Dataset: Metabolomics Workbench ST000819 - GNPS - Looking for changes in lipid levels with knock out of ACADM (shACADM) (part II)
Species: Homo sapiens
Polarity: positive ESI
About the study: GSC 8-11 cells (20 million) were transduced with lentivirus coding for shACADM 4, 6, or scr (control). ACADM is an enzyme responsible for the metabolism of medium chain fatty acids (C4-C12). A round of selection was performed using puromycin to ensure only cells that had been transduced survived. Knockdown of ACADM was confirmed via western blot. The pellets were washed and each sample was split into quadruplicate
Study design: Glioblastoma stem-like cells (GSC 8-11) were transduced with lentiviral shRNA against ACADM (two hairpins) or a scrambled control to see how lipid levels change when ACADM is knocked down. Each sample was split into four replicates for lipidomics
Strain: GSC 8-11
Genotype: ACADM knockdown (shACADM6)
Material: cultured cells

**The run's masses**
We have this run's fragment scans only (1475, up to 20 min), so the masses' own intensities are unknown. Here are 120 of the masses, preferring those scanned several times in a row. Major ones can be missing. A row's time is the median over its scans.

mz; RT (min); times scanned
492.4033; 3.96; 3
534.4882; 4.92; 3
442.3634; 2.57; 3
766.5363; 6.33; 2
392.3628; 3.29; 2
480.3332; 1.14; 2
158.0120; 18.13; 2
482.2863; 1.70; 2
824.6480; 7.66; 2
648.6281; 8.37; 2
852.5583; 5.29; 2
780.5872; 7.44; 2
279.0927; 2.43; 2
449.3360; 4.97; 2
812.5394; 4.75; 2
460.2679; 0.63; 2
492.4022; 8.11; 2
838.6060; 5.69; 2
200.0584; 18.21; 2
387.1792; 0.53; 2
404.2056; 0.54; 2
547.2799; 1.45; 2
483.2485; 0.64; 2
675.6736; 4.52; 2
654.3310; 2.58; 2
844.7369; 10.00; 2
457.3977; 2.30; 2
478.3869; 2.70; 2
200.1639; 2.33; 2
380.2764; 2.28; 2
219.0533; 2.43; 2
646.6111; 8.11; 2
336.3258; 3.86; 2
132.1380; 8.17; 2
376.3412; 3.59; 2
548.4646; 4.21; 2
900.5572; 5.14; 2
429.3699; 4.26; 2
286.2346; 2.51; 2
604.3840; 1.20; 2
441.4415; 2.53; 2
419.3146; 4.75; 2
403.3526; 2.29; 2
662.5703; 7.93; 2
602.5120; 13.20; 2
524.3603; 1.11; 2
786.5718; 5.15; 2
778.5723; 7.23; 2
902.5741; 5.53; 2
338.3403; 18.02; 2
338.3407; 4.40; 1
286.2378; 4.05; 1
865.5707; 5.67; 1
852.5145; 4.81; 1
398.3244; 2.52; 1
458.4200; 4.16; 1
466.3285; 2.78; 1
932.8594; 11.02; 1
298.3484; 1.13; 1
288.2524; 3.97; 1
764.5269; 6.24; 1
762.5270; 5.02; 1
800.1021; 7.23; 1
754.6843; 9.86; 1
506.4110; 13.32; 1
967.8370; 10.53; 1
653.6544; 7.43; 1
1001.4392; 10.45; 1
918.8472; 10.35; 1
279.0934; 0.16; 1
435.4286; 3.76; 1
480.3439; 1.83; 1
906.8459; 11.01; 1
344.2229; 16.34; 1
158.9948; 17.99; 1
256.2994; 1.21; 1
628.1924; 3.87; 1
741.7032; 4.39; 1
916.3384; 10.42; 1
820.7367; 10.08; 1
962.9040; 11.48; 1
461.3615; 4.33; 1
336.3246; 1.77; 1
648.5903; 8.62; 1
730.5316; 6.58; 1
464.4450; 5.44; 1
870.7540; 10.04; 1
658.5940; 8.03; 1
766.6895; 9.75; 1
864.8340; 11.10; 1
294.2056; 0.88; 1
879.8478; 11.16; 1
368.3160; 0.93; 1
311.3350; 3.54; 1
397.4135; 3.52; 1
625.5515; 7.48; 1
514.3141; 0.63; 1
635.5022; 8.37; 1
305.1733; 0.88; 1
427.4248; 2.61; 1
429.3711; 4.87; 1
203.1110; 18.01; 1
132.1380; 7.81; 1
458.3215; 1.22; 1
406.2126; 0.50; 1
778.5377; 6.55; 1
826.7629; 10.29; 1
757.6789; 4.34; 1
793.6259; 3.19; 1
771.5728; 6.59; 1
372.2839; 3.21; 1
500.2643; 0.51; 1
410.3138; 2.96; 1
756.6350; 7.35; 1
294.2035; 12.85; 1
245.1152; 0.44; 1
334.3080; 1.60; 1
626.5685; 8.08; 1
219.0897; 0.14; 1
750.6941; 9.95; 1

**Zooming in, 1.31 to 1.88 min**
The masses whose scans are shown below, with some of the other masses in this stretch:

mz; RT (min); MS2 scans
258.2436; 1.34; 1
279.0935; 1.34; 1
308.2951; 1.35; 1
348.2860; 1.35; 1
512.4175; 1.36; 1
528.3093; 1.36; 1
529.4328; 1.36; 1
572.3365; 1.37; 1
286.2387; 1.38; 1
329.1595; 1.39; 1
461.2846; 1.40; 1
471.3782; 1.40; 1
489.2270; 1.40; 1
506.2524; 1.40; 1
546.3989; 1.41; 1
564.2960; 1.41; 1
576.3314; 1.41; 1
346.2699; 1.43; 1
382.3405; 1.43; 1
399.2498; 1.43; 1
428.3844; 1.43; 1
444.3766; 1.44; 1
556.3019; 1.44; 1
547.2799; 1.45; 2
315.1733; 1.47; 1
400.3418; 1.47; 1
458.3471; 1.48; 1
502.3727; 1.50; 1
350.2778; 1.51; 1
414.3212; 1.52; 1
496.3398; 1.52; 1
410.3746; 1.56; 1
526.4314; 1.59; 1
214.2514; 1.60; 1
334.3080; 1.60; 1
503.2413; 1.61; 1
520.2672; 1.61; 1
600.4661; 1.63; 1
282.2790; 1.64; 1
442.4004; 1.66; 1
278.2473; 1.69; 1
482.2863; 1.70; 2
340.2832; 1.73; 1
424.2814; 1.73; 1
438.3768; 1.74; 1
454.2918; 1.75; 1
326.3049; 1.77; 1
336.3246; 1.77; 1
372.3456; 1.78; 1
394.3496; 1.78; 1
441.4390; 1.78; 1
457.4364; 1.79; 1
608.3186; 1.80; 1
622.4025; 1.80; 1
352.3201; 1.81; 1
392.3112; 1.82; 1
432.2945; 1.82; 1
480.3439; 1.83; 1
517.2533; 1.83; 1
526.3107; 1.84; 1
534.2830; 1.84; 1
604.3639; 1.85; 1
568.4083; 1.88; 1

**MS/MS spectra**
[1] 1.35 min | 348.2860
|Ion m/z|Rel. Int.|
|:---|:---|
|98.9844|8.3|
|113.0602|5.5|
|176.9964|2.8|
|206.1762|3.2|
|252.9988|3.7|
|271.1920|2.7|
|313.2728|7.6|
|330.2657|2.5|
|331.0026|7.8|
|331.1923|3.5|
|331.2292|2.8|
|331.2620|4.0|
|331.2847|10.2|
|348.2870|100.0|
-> Small ions: 113.0602 C6H9O2+. Formula: undetermined. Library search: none.

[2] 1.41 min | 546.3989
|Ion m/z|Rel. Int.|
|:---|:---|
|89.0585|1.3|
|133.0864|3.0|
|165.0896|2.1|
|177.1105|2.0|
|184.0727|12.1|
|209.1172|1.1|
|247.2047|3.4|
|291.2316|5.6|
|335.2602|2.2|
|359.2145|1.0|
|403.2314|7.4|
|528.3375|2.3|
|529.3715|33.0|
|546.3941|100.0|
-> Neutral losses: NH3 to 529.3715. Small ions: 133.0864 C6H13O3+. Formula: undetermined. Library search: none.

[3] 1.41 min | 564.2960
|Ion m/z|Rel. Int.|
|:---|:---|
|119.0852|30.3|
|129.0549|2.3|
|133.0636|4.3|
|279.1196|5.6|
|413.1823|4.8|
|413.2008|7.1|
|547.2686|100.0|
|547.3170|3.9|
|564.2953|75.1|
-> Best ion formula, uncertain: C33H42NO7+.
Peak assignments:
- 564.2953 C33H42NO7+ (precursor)
- 547.2686 C33H39O7+ (NH3 lost)
- 133.0636 C9H9O+
- 119.0852 C9H11+

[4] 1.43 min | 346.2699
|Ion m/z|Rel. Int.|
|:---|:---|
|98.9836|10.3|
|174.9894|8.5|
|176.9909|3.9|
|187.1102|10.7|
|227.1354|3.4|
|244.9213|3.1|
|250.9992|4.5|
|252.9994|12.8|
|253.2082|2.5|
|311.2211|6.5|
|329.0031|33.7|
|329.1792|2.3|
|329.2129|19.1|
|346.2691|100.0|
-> Best ion formula, uncertain: C20H37NNaO2+. Another ion of the same compound would help confirm this.

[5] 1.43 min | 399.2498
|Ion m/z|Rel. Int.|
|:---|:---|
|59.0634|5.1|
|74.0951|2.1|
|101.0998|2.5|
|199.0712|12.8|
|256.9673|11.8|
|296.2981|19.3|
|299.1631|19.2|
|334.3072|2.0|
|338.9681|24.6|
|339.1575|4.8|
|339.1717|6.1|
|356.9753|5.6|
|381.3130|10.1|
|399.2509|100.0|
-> Ion formula C18H40O7P+; adduct and structure open. A better scan would help confirm this.

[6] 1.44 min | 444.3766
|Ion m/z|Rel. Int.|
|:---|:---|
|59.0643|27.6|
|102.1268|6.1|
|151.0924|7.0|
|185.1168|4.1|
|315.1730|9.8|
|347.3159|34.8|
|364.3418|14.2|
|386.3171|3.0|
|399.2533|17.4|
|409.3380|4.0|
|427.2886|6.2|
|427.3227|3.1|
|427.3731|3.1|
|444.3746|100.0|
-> Neutral losses: H2O + NH3 to 409.3380. Small ions: 102.1268 C6H16N+. Formula: undetermined. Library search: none.

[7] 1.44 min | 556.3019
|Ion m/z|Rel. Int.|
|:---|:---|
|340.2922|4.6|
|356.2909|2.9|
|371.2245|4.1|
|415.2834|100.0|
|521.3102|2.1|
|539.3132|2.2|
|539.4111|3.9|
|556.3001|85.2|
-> Best ion formula, uncertain: C28H47NO8P+. Class: Glycerophospholipids.
Peak assignments:
- 556.3001 C28H47NO8P+ (precursor)
- 415.2834 C26H39O4+ (C2H8NO4P lost)

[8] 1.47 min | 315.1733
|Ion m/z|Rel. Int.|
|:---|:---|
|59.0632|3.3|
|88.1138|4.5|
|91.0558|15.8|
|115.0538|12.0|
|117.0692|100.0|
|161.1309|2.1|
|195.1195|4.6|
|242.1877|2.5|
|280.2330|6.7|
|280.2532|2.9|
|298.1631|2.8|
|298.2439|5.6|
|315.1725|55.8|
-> Small ions: 117.0692 C9H9+, 115.0538 C9H7+. Tentative formulas, best first: C15H27N2O3S+, score 0.10. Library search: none.

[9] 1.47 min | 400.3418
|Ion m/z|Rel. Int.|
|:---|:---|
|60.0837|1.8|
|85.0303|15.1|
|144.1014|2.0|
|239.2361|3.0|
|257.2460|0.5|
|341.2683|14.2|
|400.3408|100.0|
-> Ion formula C23H46NO4+; adduct and structure open. Class: Fatty Acyls.
Peak assignments:
- 400.3408 C23H46NO4+ (precursor)
- 341.2683 C20H37O4+ (C3H9N lost)
- 239.2361 C16H31O+ (C7H15NO3 lost)
- 144.1014 C7H14NO2+

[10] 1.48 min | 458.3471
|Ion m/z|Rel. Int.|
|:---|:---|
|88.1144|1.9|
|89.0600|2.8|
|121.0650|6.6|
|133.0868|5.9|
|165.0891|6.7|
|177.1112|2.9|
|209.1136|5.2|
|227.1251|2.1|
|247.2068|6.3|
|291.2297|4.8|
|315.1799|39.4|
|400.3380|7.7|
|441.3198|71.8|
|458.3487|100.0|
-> Ion C25H48NO6+, likely [M+NH4]+ of C25H44O6; structure open. Class: Benzene and substituted derivatives.
Structure candidates for C25H44O6 [M+NH4]+, most likely first:
- 0.50 CCCCCCC(C)(C)c1ccc(OCCOCCOCCOCCOCCO)cc1
- 0.06 CCCCCCCCCc1ccc(OCCOCCOCCOCCOCCO)cc1
- 0.04 CCC(C)CCC(CC)c1ccc(OCCOCCOCCOCCOCCO)cc1
- 0.04 CCCCCC(C)(CC)c1ccc(OCCOCCOCCOCCOCCO)cc1
- 0.36 none of these
Peak assignments:
- 458.3487 C25H48NO6+ (precursor)
- 441.3198 C25H45O6+ (NH3 lost)
- 315.1799 C16H27O6+ (C9H21N lost)
- 121.0650 C8H9O+

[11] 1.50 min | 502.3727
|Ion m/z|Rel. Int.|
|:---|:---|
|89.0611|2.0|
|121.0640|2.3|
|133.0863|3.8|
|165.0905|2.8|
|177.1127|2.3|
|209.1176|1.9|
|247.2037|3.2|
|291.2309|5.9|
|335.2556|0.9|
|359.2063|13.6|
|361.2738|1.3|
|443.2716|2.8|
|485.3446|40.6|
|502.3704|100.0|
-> Ion C27H52NO7+, likely [M+NH4]+ of C27H48O7; structure open. Class: Benzene and substituted derivatives.
Structure candidates for C27H48O7 [M+NH4]+, most likely first:
- 0.13 CCCCCCC(C)(C)c1ccc(OCCOCCOCCOCCOCCOCCO)cc1
- 0.12 CCCCCCCCCc1ccc(OCCOCCOCCOCCOCCOCCO)cc1
- 0.75 none of these
Peak assignments:
- 502.3704 C27H52NO7+ (precursor)
- 485.3446 C27H49O7+ (NH3 lost)
- 359.2063 C18H31O7+ (C9H21N lost)
- 247.2037 C17H27O+
- 209.1176 C12H17O3+
- 165.0905 C10H13O2+
- 121.0640 C8H9O+

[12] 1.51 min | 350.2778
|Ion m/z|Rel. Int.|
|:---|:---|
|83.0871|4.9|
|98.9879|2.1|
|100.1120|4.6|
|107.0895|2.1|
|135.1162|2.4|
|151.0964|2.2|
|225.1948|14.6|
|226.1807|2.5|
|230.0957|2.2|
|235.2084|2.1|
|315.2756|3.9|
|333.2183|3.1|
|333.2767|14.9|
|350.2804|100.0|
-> Ion C20H36N3O2+, likely [M+H]+ of C20H35N3O2; structure open. A better scan would help confirm this.
Structure candidates for C20H35N3O2 [M+H]+, most likely first:
- 0.39 1,3-dicyclohexyl-1-(cyclohexylcarbamoyl)urea, O=C(NC1CCCCC1)N(C(=O)NC1CCCCC1)C1CCCCC1
- 0.03 1,1-dicyclohexyl-3-(cyclohexylcarbamoyl)urea, O=C(NC(=O)N(C1CCCCC1)C1CCCCC1)NC1CCCCC1
- 0.58 none of these
Peak assignments:
- 350.2804 C20H36N3O2+ (precursor)
- 333.2767 C20H35N3O+•
- 226.1807 C13H24NO2+ (C7H12N2 lost)
- 225.1948 C13H25N2O+ (C7H11NO lost)
- 135.1162 C10H15+
- 100.1120 C6H14N+

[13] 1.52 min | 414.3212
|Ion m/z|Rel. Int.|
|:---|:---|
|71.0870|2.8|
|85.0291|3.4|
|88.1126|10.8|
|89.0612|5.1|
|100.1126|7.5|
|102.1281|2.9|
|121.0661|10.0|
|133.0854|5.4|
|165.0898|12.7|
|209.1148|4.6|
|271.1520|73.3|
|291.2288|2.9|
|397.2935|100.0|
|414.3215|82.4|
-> Ion formula C23H44NO5+; adduct and structure open. A better scan would help confirm this.
Peak assignments:
- 414.3215 C23H44NO5+ (precursor)
- 397.2935 C23H41O5+ (NH3 lost)
- 271.1520 C14H23O5+ (C9H21N lost)
- 165.0898 C10H13O2+

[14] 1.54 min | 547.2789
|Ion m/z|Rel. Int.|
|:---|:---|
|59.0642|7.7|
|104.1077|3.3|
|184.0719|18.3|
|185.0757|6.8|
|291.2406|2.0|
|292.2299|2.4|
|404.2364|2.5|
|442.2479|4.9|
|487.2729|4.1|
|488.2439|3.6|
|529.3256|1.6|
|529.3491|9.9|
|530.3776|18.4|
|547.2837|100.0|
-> Small ions: 104.1077 C5H14NO+. Possible markers: 104.1077 (choline). Formula: undetermined. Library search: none.

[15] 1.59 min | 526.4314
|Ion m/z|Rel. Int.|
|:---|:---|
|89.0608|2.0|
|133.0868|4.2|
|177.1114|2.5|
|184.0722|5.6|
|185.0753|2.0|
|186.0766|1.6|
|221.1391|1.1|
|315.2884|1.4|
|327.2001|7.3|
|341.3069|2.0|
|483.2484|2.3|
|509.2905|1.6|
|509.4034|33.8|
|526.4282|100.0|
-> Neutral losses: NH3 to 509.4034. Formula: undetermined. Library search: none.

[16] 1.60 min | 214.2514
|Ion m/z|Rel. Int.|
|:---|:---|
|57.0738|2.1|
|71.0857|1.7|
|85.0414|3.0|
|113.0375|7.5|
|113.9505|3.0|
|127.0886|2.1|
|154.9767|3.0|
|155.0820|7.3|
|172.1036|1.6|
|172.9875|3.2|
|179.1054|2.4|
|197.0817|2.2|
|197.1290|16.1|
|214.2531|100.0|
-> Best ion formula, uncertain: C14H32N+. This spectrum alone may not be enough to confirm it.

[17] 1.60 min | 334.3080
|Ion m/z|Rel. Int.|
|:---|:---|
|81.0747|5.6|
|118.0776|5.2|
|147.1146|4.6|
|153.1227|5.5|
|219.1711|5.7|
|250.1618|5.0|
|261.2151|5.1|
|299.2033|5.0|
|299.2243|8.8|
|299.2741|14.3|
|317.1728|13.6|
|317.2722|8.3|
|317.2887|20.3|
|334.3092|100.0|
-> Ion formula C22H40NO+; adduct and structure open. A better scan would help confirm this.

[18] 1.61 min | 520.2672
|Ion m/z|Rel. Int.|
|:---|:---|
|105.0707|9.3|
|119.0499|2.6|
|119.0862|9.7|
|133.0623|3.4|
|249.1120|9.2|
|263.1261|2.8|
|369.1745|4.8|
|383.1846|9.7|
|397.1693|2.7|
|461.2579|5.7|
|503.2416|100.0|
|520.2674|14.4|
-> Best ion formula, uncertain: C31H38NO6+.
Peak assignments:
- 520.2674 C31H38NO6+ (precursor)
- 503.2416 C31H35O6+ (NH3 lost)
- 383.1846 C23H27O5+ (C8H11NO lost)
- 249.1120 C14H17O4+
- 119.0862 C9H11+

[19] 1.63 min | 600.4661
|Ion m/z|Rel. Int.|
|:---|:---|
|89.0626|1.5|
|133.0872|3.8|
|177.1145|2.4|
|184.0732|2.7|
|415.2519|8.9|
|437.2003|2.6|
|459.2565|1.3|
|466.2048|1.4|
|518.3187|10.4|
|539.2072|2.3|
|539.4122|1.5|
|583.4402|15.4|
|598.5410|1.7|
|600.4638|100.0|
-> Ion formula C30H66NO10+; adduct and structure open. Class: Organooxygen compounds. A better scan would help confirm this.
Peak assignments:
- 600.4638 C30H66NO10+ (precursor)
- 583.4402 C30H63O10+ (NH3 lost)
- 539.4122 C28H59O9+ (C2H7NO lost)
- 415.2519 C18H39O10+ (C12H27N lost)
- 177.1145 C11H15NO+•

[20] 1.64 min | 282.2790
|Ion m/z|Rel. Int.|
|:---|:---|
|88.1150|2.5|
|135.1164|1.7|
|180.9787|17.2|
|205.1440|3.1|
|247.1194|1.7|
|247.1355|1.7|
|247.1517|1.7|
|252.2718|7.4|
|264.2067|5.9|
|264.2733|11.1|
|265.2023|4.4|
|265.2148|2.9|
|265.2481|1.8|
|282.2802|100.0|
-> Best ion formula, uncertain: C18H36NO+. Possibly formed in the source.

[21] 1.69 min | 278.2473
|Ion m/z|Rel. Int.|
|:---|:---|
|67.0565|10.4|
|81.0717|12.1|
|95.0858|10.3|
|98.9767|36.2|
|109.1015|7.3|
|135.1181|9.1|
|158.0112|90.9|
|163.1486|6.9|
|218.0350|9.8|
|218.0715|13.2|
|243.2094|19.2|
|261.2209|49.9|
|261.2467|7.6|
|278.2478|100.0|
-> Best ion formula, uncertain: C18H32NO+.

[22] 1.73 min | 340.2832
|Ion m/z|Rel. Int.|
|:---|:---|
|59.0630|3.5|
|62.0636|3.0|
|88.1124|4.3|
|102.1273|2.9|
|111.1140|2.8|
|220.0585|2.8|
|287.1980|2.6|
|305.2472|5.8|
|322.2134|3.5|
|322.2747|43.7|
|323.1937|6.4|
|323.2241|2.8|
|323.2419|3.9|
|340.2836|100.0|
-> Ion formula C20H38NO3+; adduct and structure open.
Peak assignments:
- 340.2836 C20H38NO3+ (precursor)
- 322.2747 C20H36NO2+ (H2O lost)
- 305.2472 C20H33O2+ (H2O + NH3 lost)
- 102.1273 C6H16N+
- 88.1124 C5H14N+

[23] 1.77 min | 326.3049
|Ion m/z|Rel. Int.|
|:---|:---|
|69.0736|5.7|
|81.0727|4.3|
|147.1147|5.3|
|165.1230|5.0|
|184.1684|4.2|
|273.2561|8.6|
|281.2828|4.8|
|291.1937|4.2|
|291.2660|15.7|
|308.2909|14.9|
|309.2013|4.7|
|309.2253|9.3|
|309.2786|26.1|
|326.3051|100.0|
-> Ion formula C20H40NO2+; adduct and structure open.

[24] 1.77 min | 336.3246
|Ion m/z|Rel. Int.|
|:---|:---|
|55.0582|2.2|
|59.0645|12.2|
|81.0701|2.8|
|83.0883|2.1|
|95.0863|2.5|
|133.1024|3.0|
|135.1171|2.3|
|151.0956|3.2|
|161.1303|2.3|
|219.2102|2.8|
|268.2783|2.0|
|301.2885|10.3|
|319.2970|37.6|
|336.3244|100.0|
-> Ion formula C22H42NO+; adduct and structure open. A better scan would help confirm this.
Peak assignments:
- 336.3244 C22H42NO+ (precursor)
- 319.2970 C22H39O+ (NH3 lost)
- 301.2885 C22H37+ (H2O + NH3 lost)
- 219.2102 C16H27+ (C6H15NO lost)
- 135.1171 C10H15+
- 95.0863 C7H11+
- 81.0701 C6H9+

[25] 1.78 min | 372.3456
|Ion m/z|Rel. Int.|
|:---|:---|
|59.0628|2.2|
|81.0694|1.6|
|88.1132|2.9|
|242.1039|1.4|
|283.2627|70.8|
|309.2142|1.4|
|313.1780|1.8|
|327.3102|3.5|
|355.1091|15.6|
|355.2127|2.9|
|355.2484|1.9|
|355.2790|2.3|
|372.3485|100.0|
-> Ion formula C22H46NO3+; adduct and structure open.
Peak assignments:
- 372.3485 C22H46NO3+ (precursor)
- 283.2627 C18H35O2+ (C4H11NO lost)

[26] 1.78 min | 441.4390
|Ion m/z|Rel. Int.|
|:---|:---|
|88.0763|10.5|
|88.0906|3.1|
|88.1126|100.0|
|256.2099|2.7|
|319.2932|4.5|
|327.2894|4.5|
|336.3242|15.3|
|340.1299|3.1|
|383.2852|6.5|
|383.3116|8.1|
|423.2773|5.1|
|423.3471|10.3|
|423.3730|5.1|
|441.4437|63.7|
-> Small ions: 88.1126 C5H14N+, 88.0763 C4H10NO+. Tentative formulas, best first: C27H57N2O2+, score 0.14. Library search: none.

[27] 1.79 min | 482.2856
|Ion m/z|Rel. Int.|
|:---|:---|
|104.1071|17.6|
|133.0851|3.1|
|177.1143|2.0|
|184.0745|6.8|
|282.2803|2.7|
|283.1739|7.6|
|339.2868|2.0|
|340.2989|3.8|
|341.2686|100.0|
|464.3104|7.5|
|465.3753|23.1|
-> Ion formula C22H45NO8P+; adduct and structure open. Class: Glycerophospholipids.
Peak assignments:
- 341.2686 C20H37O4+ (C2H8NO4P lost)
- 104.1071 C5H14NO+

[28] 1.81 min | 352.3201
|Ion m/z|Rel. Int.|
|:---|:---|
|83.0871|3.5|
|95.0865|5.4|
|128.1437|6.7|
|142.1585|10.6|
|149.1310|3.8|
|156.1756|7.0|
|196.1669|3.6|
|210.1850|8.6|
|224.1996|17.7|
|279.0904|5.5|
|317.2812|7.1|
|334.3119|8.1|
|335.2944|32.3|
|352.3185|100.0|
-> Best ion formula, uncertain: C22H42NO2+.
Peak assignments:
- 352.3185 C22H42NO2+ (precursor)
- 335.2944 C22H39O2+ (NH3 lost)
- 334.3119 C22H40NO+ (H2O lost)
- 317.2812 C22H37O+ (H2O + NH3 lost)
- 224.1996 C14H26NO+ (C8H16O lost)
- 210.1850 C13H24NO+ (C9H18O lost)
- 142.1585 C9H20N+
- 128.1437 C8H18N+

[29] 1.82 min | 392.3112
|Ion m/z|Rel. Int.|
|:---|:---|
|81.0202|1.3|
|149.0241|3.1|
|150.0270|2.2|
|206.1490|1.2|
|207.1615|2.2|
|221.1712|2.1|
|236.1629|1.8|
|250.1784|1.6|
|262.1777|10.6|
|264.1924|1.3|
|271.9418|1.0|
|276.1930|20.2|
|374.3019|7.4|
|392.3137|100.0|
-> Neutral losses: H2O to 374.3019. Tentative formulas, best first: C19H42N3O5+, score 0.75. If right, neutral C19H41N3O5, [M+H]+. Under C19H42N3O5+: peaks explained: 374.3019 C19H40N3O4+, 206.1490 C8H20N3O3+, 149.0241 C8H5O3+. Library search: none.

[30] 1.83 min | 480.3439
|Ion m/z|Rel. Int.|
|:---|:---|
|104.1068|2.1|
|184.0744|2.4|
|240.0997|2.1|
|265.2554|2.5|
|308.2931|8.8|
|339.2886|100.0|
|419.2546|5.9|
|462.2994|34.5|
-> Best ion formula, uncertain: C24H51NO6P+.
Peak assignments:
- 339.2886 C21H39O3+
- 308.2931 C20H38NO+

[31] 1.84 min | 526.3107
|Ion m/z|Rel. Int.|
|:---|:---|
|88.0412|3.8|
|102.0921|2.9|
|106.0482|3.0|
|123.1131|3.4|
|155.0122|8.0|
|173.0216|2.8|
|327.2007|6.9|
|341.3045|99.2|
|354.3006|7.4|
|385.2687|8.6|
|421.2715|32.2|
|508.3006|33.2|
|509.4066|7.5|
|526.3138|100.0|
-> A weak lead: LPS 18:0, C24H48NO9P, [M+H]+.
Peak assignments:
- 526.3138 C24H49NO9P+ (precursor)
- 508.3006 C24H47NO8P+ (H2O lost)
- 421.2715 C21H42O6P+ (C3H7NO3 lost)
- 385.2687 C18H42O6P+ (C6H7NO3 lost)
- 354.3006 C21H40NO3+ (C3H9O6P lost)
- 341.3045 C21H41O3+ (C3H8NO6P lost)

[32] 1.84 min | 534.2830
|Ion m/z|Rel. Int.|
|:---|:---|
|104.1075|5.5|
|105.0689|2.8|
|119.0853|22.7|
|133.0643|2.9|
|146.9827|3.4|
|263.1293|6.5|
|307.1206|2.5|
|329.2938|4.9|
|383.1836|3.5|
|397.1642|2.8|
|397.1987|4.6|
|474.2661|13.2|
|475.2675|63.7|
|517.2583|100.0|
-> Neutral losses: NH3 to 517.2583. Small ions: 119.0853 C9H11+, 104.1075 C5H14NO+. Tentative formulas, best first: C24H44N3O8S+, score 0.45. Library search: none.

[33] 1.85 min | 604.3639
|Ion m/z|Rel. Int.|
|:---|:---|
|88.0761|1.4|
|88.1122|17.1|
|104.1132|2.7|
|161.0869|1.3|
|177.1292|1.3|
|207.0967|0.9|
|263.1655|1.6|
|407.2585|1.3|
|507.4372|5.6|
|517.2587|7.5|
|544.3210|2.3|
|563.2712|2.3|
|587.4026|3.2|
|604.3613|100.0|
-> Small ions: 88.1122 C5H14N+, 88.0761 C4H10NO+. Formula: undetermined. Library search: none.

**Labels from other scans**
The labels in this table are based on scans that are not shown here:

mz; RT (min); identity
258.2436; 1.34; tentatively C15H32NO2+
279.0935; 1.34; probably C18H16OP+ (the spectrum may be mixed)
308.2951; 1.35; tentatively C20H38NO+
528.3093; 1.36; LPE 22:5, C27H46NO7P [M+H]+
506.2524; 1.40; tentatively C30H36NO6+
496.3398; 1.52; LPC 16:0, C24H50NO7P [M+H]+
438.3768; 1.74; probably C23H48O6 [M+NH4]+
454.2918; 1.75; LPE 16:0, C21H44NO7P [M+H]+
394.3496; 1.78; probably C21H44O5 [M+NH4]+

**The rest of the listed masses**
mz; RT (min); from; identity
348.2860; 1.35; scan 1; unlabelled
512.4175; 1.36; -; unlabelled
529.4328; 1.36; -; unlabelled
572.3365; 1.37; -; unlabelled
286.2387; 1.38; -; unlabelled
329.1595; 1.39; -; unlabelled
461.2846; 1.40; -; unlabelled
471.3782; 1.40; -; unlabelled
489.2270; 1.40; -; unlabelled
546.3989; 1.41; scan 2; unlabelled
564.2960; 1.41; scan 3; tentatively C33H42NO7+
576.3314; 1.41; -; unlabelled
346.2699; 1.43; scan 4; tentatively C20H37NNaO2+
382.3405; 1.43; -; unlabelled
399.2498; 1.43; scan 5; probably C18H40O7P+
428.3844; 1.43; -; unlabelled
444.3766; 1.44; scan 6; unlabelled
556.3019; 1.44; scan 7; tentatively C28H47NO8P+
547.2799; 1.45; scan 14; unlabelled
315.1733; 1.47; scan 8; unlabelled
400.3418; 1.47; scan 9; C23H46NO4+
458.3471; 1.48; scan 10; probably C25H44O6 [M+NH4]+
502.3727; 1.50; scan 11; probably C27H48O7 [M+NH4]+
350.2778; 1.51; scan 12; probably C20H35N3O2 [M+H]+
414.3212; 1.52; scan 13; probably C23H44NO5+
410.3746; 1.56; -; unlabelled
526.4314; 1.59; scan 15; unlabelled
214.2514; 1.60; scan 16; tentatively C14H32N+
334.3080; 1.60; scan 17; probably C22H40NO+
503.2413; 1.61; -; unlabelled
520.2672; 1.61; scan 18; tentatively C31H38NO6+
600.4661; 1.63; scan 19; probably C30H66NO10+
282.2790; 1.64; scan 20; tentatively C18H36NO+
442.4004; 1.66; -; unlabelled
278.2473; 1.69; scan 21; tentatively C18H32NO+
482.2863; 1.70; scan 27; C22H45NO8P+
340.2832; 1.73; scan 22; C20H38NO3+
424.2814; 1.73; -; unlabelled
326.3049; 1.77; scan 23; probably C20H40NO2+
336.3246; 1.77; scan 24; probably C22H42NO+
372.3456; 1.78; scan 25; C22H46NO3+
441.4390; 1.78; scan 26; unlabelled
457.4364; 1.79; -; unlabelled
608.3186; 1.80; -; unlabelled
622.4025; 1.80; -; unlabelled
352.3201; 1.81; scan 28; tentatively C22H42NO2+
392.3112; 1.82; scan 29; unlabelled
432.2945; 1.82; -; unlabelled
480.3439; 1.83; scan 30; tentatively C24H51NO6P+
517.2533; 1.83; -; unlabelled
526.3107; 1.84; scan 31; tentatively LPS 18:0, C24H48NO9P [M+H]+
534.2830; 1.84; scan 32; unlabelled
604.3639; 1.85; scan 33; unlabelled
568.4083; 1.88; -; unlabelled